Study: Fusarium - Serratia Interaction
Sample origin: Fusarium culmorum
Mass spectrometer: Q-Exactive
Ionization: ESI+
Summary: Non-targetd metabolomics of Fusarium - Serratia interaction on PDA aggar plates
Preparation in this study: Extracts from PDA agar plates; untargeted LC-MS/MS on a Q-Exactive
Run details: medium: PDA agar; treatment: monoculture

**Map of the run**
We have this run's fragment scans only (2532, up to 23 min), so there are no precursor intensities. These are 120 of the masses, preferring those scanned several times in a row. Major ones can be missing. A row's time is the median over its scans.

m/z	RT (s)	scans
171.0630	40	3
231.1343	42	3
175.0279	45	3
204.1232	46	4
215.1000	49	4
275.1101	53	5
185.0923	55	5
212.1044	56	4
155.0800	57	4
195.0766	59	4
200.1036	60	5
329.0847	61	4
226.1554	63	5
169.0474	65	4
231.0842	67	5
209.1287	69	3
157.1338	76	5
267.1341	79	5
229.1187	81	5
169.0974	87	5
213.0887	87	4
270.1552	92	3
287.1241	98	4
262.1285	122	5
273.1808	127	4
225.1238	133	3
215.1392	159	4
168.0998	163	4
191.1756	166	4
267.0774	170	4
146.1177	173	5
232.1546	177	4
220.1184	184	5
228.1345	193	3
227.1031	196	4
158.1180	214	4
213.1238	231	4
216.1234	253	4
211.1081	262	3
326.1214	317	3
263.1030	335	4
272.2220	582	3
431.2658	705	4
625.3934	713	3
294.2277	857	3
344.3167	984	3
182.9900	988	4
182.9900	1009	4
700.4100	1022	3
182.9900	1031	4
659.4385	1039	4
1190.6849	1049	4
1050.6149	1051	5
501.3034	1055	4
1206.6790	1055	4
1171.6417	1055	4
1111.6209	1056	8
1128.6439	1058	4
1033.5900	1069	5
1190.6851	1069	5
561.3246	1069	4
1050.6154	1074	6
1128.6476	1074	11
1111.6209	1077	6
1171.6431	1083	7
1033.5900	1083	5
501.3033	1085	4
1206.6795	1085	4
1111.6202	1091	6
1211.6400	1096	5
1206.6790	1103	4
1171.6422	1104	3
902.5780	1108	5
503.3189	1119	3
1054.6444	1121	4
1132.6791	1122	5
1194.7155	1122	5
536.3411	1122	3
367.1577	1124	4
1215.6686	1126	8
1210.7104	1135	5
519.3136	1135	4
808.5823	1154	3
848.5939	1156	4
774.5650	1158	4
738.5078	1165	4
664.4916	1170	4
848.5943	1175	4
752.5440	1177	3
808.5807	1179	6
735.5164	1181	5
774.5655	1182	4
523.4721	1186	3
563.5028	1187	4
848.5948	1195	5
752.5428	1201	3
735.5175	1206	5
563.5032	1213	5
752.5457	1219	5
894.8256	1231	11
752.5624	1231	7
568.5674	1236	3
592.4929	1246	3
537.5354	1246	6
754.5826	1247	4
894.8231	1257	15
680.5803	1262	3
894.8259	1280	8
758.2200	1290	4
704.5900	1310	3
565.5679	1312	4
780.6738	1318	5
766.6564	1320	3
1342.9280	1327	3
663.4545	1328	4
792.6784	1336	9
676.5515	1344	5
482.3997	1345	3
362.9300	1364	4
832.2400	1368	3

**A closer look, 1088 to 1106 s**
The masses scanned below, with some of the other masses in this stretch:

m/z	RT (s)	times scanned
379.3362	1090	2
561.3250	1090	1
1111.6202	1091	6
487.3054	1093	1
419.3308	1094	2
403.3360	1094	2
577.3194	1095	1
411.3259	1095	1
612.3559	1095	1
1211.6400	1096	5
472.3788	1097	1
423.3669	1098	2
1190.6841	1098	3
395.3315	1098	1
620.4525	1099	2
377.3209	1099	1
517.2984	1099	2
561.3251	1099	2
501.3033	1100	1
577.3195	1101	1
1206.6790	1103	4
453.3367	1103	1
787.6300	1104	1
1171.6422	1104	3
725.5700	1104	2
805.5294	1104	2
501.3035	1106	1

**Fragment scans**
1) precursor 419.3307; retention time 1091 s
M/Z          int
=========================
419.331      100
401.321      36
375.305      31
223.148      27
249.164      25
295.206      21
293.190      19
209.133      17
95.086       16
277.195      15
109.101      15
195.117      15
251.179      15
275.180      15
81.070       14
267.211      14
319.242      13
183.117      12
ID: Composition C30H43O+; not identified further.
Fragment ions: 81.070: C6H9+; 95.086: C7H11+; 109.101: C8H13+; 183.117: C14H15+; 195.117: C15H15+; 209.133: C16H17+; 223.148: C17H19+ loss of C13H24O; 249.164: C19H21+ loss of C11H22O; 251.179: C19H23+ loss of C11H20O; 267.211: C20H27+ loss of C10H16O; 275.180: C21H23+ loss of C9H20O; 277.195: C21H25+ loss of C9H18O; 293.190: C21H25O+ loss of C9H18; 295.206: C21H27O+ loss of C9H16; 319.242: C24H31+ loss of C6H12O; 375.305: C28H39+ loss of C2H4O; 401.321: C30H41+ loss of H2O; 419.331: precursor

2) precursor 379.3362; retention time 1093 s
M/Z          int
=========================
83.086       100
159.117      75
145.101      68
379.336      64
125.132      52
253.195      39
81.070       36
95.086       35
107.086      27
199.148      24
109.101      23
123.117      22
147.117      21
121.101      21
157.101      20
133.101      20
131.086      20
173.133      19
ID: Composition C28H43+; not identified further. Class: Steroids and steroid derivatives.
Possible structures (probability): Ergosterol, CC(C)C(C)C=CC(C)C1CCC2C3=CC=C4CC(O)CCC4(C)C3CCC21C as [M+H-H2O]+ 0.26; CC(C)C(C)C=CC(C)C1CCC2C3C(O)C=C4CC(O)CCC4(C)C3CCC12C as [M+H-2H2O]+ 0.08; CC1=C(C=CC2=CCCC3(C)C2CCC3C(C)C=CC(C)C(C)C)CC(O)CC1 as [M+H-H2O]+ 0.04; ergosta-7,22-diene-3beta,6beta-diol, CC(C)C(C)C=CC(C)C1CCC2C3=CC(O)C4CC(O)CCC4(C)C3CCC21C as [M+H-2H2O]+ 0.03; other 0.59
Fragment ions: 81.070: C6H9+; 83.086: C6H11+; 95.086: C7H11+; 107.086: C8H11+; 109.101: C8H13+; 121.101: C9H13+; 123.117: C9H15+; 125.132: C9H17+; 131.086: C10H11+; 133.101: C10H13+; 145.101: C11H13+; 147.117: C11H15+; 157.101: C12H13+; 159.117: C12H15+; 173.133: C13H17+; 199.148: C15H19+ loss of C13H24; 253.195: C19H25+ loss of C9H18; 379.336: precursor

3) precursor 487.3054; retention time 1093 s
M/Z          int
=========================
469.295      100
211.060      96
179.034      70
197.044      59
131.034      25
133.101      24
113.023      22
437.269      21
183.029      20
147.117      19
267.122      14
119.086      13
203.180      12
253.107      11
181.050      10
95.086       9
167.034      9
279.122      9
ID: Composition C29H43O6+; not identified further.
Fragment ions: 95.086: C7H11+; 113.023: C5H5O3+; 119.086: C9H11+; 131.034: C5H7O4+; 133.101: C10H13+; 147.117: C11H15+; 167.034: C8H7O4+; 179.034: C9H7O4+; 181.050: C9H9O4+; 183.029: C8H7O5+; 197.044: C9H9O5+; 203.180: C15H23+; 211.060: C10H11O5+; 253.107: C13H17O5+; 267.122: C14H19O5+; 279.122: C15H19O5+; 437.269: C28H37O4+; 469.295: C29H41O5+ loss of H2O

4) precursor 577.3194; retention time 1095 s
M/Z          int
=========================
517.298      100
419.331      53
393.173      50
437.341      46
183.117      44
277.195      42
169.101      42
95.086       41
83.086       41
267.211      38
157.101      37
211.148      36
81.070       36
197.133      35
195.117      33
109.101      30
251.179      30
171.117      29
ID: Losses from the precursor: C2H4O2 to 517.298. Small ions: 171.117 C13H15+, 169.101 C13H13+, 157.101 C12H13+, 109.101 C8H13+, 95.086 C7H11+, 83.086 C6H11+, 81.070 C6H9+. Tentative formulas, best first: C32H49O7S+, score 0.10.

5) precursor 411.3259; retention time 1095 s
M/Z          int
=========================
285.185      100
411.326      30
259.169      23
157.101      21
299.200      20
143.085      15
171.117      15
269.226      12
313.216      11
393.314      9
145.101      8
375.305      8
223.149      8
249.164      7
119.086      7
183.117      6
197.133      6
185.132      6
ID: Composition C28H43O2+; not identified further.
Fragment ions: 119.086: C9H11+; 143.085: C11H11+; 145.101: C11H13+; 157.101: C12H13+; 171.117: C13H15+; 183.117: C14H15+; 185.132: C14H17+; 197.133: C15H17+; 223.149: C17H19+ loss of C11H24O2; 259.169: C17H23O2+ loss of C11H20; 269.226: C20H29+ loss of C8H14O2; 285.185: C19H25O2+ loss of C9H18; 299.200: C20H27O2+ loss of C8H16; 313.216: C21H29O2+ loss of C7H14; 375.305: C28H39+ loss of 2 H2O; 411.326: precursor

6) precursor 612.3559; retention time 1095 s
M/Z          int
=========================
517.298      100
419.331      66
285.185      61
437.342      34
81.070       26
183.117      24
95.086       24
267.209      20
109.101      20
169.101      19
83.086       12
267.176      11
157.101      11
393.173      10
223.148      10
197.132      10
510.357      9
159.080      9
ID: Likely formula C32H50O8S ([M+NH4]+, ion C32H54NO8S+). Class: Steroids and steroid derivatives.
Possible structures for C32H50O8S [M+NH4]+ (probability): Integracide A, C=C(CCC(C)C1CC=C2C3=C(C(O)C(OC(C)=O)C21C)C1(C)CC(O)C(OS(=O)(=O)O)C(C)(C)C1CC3)C(C)C 0.45; CC(=O)OC=C(CCC(C)C1CC=C2C3=C(C(O)CC21C)C1(C)CC(O)C(OS(=O)(=O)O)C(C)(C)C1CC3)C(C)C 0.06; other 0.49
Fragment ions: 81.070: C6H9+; 83.086: C6H11+; 95.086: C7H11+; 109.101: C8H13+; 157.101: C12H13+; 159.080: C11H11O+; 169.101: C13H13+; 183.117: C14H15+; 197.132: C15H17+; 223.148: C17H19+; 285.185: C19H25O2+; 393.173: C21H29O5S+; 419.331: C30H43O+; 437.342: C30H45O2+; 510.357: C32H48NO4+; 517.298: C30H45O5S+

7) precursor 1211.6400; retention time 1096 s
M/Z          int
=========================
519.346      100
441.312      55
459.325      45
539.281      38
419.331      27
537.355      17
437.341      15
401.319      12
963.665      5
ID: Ion formula probably C64H100NaO16S2+. This ion alone may not settle the call.
Fragment ions: 441.312: C30H42NaO+

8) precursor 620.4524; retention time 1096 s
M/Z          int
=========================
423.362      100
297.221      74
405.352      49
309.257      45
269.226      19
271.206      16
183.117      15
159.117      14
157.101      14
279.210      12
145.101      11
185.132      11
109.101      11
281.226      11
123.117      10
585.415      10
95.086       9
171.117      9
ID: Likely formula C36H58O7 ([M+NH4]+, ion C36H62NO7+).
Fragment ions: 95.086: C7H11+; 109.101: C8H13+; 123.117: C9H15+; 145.101: C11H13+; 157.101: C12H13+; 159.117: C12H15+; 171.117: C13H15+; 183.117: C14H15+; 185.132: C14H17+; 269.226: C20H29+; 271.206: C19H27O+; 279.210: C21H27+; 281.226: C21H29+; 297.221: C21H29O+; 309.257: C23H33+; 423.362: C30H47O+ loss of C6H15NO6; 585.415: C36H57O6+ loss of H2O + NH3

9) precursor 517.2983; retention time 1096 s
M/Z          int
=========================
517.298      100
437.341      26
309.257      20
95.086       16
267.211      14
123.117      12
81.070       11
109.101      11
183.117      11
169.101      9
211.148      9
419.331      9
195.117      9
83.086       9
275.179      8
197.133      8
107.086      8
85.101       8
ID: Losses from the precursor: SO3 to 437.341. Tentative formulas, best first: C30H45O5S+, score 0.84. Under C30H45O5S+: assigned product ions: 437.341 C30H45O2+, 419.331 C30H43O+, 309.257 C23H33+, 275.179 C21H23+, 267.211 C20H27+, 211.148 C16H19+, 197.133 C15H17+, 195.117 C15H15+, 183.117 C14H15+, 169.101 C13H13+, 123.117 C9H15+, 109.101 C8H13+, 107.086 C8H11+, 95.086 C7H11+, 85.101 C6H13+, 83.086 C6H11+, 81.070 C6H9+.

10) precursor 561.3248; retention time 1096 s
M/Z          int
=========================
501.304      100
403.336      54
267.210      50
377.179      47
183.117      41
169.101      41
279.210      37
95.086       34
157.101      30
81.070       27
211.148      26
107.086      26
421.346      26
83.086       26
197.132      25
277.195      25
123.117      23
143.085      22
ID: Ion formula probably C32H49O6S+.
Possible structures for C32H50O7S [M+H-H2O]+ (probability): C=C(CCC(C)C1CC=C2C3=C(C(O)C(OC(C)=O)C21C)C1(C)CCC(OS(=O)(=O)O)C(C)(C)C1CC3)C(C)C 0.11; other 0.89
Fragment ions: 81.070: C6H9+; 83.086: C6H11+; 95.086: C7H11+; 107.086: C8H11+; 123.117: C9H15+; 143.085: C11H11+; 157.101: C12H13+; 169.101: C13H13+; 183.117: C14H15+; 197.132: C15H17+; 211.148: C16H19+; 267.210: C20H27+; 277.195: C21H25+; 279.210: C21H27+; 377.179: C21H29O4S+ loss of C11H20O2; 403.336: C30H43+ loss of C2H6O6S; 421.346: C30H45O+ loss of C2H4O5S; 501.304: C30H45O4S+ loss of C2H4O2

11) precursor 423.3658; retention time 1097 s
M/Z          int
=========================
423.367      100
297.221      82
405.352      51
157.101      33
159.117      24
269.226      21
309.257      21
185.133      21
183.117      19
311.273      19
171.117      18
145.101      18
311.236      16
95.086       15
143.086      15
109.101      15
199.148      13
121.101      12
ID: Small ions: 171.117 C13H15+, 159.117 C12H15+, 157.101 C12H13+, 145.101 C11H13+, 143.086 C11H11+, 121.101 C9H13+, 109.101 C8H13+, 95.086 C7H11+.

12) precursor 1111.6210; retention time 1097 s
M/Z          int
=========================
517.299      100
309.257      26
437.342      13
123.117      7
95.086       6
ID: Small ions: 123.117 C9H15+, 95.086 C7H11+.

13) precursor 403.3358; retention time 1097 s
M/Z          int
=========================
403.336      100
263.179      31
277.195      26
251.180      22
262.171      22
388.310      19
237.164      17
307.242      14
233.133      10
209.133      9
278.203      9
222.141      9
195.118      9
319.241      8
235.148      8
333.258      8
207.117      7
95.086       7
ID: Tentative formulas, best first: C30H43+, score 0.84. Under C30H43+: fragments: 333.258 C25H33+, 319.241 C24H31+, 307.242 C23H31+, 277.195 C21H25+, 263.179 C20H23+, 251.180 C19H23+, 237.164 C18H21+, 235.148 C18H19+, 233.133 C18H17+, 209.133 C16H17+, 207.117 C16H15+, 195.118 C15H15+, 95.086 C7H11+.

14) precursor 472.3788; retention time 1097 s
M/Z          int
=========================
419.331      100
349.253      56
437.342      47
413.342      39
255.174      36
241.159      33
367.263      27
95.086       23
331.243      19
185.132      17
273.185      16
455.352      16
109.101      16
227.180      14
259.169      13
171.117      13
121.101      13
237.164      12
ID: Likely formula C30H46O3 ([M+NH4]+, ion C30H50NO3+).
Fragment ions: 95.086: C7H11+; 109.101: C8H13+; 121.101: C9H13+; 171.117: C13H15+; 185.132: C14H17+; 227.180: C17H23+; 237.164: C18H21+; 241.159: C17H21O+; 255.174: C18H23O+; 259.169: C17H23O2+; 273.185: C18H25O2+ loss of C12H25NO; 413.342: C28H45O2+ loss of C2H5NO; 419.331: C30H43O+ loss of 2 H2O + NH3; 437.342: C30H45O2+ loss of H2O + NH3; 455.352: C30H47O3+ loss of NH3

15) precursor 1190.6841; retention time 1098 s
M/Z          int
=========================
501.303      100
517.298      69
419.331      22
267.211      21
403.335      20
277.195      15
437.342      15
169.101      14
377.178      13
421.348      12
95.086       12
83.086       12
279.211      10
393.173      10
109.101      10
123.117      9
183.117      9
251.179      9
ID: Small ions: 169.101 C13H13+, 123.117 C9H15+, 109.101 C8H13+, 95.086 C7H11+, 83.086 C6H11+.

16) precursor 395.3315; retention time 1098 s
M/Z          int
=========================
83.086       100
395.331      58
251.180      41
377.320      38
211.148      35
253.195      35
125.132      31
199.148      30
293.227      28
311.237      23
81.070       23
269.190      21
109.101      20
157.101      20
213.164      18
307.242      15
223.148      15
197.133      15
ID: Composition C28H43O+; not identified further. Class: Steroids and steroid derivatives.
Possible structures for C28H42O [M+H]+ (probability): CC(C)C(C)C=CC(C)C1CC=C2C3=C(CCC21C)C1(C)CCC(O)CC1=CC3 0.10; other 0.90
Fragment ions: 81.070: C6H9+; 83.086: C6H11+; 109.101: C8H13+; 125.132: C9H17+; 157.101: C12H13+; 197.133: C15H17+ loss of C13H26O; 199.148: C15H19+ loss of C13H24O; 211.148: C16H19+ loss of C12H24O; 213.164: C16H21+ loss of C12H22O; 223.148: C17H19+ loss of C11H24O; 251.180: C19H23+ loss of C9H20O; 253.195: C19H25+ loss of C9H18O; 269.190: C19H25O+ loss of C9H18; 293.227: C22H29+ loss of C6H14O; 307.242: C23H31+ loss of C5H12O; 311.237: C22H31O+ loss of C6H12; 377.320: C28H41+ loss of H2O; 395.331: precursor

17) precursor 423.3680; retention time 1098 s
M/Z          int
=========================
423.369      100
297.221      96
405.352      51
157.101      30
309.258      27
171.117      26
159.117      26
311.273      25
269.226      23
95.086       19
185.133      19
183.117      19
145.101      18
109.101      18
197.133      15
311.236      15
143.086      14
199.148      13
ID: Small ions: 171.117 C13H15+, 159.117 C12H15+, 157.101 C12H13+, 145.101 C11H13+, 143.086 C11H11+, 109.101 C8H13+, 95.086 C7H11+.

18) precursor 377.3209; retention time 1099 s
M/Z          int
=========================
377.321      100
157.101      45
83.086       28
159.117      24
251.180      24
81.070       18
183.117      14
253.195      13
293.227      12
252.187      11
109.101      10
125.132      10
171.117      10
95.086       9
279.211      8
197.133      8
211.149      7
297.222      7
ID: Composition C28H41+; not identified further. Class: Steroids and steroid derivatives.
Possible structures (probability): CC(C)C(C)C=CC(C)C1CCC2C3=CC=C4C=CCCC4(C)C3=CCC21C as [M+H]+ 0.10; 1alpha-hydroxyvitamin D2, C=C1C(=CC=C2CCCC3(C)C2CCC3C(C)C=CC(C)C(C)C)CC(O)CC1O as [M+H-2H2O]+ 0.03; other 0.87
Fragment ions: 81.070: C6H9+; 83.086: C6H11+; 95.086: C7H11+; 109.101: C8H13+; 125.132: C9H17+; 157.101: C12H13+; 159.117: C12H15+; 171.117: C13H15+; 183.117: C14H15+ loss of C14H26; 197.133: C15H17+ loss of C13H24; 211.149: C16H19+ loss of C12H22; 251.180: C19H23+ loss of C9H18; 252.187: C19H24+•; 253.195: C19H25+ loss of C9H16; 279.211: C21H27+ loss of C7H14; 293.227: C22H29+ loss of C6H12; 377.321: precursor

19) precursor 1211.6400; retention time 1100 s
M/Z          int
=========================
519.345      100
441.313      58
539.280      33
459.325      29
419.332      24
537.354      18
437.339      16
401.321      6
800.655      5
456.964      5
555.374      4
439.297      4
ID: Ion formula probably C64H100NaO16S2+. This ion alone may not settle the call.
Fragment ions: 437.339: C28H46NaO2+; 439.297: C30H40NaO+; 441.313: C30H42NaO+

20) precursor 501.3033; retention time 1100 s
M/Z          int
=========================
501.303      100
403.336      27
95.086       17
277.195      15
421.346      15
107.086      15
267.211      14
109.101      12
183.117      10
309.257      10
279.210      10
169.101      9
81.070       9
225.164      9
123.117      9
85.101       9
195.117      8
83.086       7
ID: Losses from the precursor: SO3 to 421.346. Small ions: 169.101 C13H13+, 123.117 C9H15+, 109.101 C8H13+, 107.086 C8H11+, 95.086 C7H11+, 85.101 C6H13+, 83.086 C6H11+, 81.070 C6H9+. Tentative formulas, best first: C30H45O4S+, score 0.33.

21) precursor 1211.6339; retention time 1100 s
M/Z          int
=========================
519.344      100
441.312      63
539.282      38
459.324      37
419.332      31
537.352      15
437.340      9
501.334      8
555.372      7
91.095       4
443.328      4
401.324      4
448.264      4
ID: Ion formula probably C64H100NaO16S2+. This ion alone may not settle the call.
Fragment ions: 401.324: C27H45S+; 441.312: C30H42NaO+; 443.328: C30H44NaO+; 459.324: C30H44NaO2+; 501.334: C32H46NaO3+; 519.344: C32H48NaO4+

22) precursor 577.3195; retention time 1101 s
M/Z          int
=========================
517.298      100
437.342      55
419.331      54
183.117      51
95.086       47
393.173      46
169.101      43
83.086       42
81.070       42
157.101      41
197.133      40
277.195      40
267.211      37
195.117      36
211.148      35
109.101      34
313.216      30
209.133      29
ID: Losses from the precursor: C2H4O2 to 517.298. Small ions: 169.101 C13H13+, 157.101 C12H13+, 109.101 C8H13+, 95.086 C7H11+, 83.086 C6H11+, 81.070 C6H9+. Tentative formulas, best first: C32H49O7S+, score 0.12.

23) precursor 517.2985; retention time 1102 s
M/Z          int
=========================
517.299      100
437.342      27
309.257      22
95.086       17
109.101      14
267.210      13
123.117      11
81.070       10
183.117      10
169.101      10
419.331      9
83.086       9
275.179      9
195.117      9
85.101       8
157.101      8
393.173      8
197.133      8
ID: Losses from the precursor: SO3 to 437.342. Tentative formulas, best first: C30H45O5S+, score 0.85. Under C30H45O5S+: peaks explained: 437.342 C30H45O2+, 419.331 C30H43O+, 393.173 C21H29O5S+, 309.257 C23H33+, 275.179 C21H23+, 267.210 C20H27+, 197.133 C15H17+, 195.117 C15H15+, 183.117 C14H15+, 169.101 C13H13+, 157.101 C12H13+, 123.117 C9H15+, 109.101 C8H13+, 95.086 C7H11+, 85.101 C6H13+, 83.086 C6H11+, 81.070 C6H9+.

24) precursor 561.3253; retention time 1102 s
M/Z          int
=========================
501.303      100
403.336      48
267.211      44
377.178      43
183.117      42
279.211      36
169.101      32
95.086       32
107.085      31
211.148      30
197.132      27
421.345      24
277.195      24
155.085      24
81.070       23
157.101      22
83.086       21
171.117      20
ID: Ion formula probably C32H49O6S+.
Possible structures for C32H50O7S [M+H-H2O]+ (probability): C=C(CCC(C)C1CC=C2C3=C(C(O)C(OC(C)=O)C21C)C1(C)CCC(OS(=O)(=O)O)C(C)(C)C1CC3)C(C)C 0.11; other 0.89
Fragment ions: 81.070: C6H9+; 83.086: C6H11+; 95.086: C7H11+; 107.085: C8H11+; 155.085: C12H11+; 157.101: C12H13+; 169.101: C13H13+; 171.117: C13H15+; 183.117: C14H15+; 197.132: C15H17+; 211.148: C16H19+; 267.211: C20H27+; 277.195: C21H25+; 279.211: C21H27+; 377.178: C21H29O4S+ loss of C11H20O2; 403.336: C30H43+ loss of C2H6O6S; 421.345: C30H45O+ loss of C2H4O5S; 501.303: C30H45O4S+ loss of C2H4O2

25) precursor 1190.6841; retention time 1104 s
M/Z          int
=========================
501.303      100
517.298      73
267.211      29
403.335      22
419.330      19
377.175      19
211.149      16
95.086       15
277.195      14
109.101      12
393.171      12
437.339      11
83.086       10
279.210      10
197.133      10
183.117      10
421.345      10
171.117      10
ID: Small ions: 171.117 C13H15+, 109.101 C8H13+, 95.086 C7H11+, 83.086 C6H11+.

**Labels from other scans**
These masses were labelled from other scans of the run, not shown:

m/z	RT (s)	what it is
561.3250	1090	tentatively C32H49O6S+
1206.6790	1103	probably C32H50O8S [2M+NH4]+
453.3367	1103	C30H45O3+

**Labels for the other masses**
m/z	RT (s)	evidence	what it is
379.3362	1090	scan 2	C28H43+
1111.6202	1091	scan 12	not assigned
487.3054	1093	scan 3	C29H43O6+
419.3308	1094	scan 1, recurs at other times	C30H43O+ (perhaps background, or a peak's tail)
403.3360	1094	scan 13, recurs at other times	not assigned (perhaps background, or a peak's tail)
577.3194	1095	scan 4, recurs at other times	not assigned (perhaps background, or a peak's tail)
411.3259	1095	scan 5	C28H43O2+
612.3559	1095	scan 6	probably C32H50O8S [M+NH4]+
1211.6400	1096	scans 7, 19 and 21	tentatively C64H100NaO16S2+
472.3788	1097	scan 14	probably C30H46O3 [M+NH4]+
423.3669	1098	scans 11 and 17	not assigned
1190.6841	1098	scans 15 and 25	not assigned
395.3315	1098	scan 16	C28H43O+
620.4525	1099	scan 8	probably C36H58O7 [M+NH4]+
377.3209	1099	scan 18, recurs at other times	C28H41+ (perhaps background, or a peak's tail)
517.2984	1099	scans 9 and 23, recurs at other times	not assigned (perhaps background, or a peak's tail)
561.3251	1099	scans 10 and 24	tentatively C32H49O6S+
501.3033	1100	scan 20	not assigned
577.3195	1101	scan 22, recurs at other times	not assigned (perhaps background, or a peak's tail)
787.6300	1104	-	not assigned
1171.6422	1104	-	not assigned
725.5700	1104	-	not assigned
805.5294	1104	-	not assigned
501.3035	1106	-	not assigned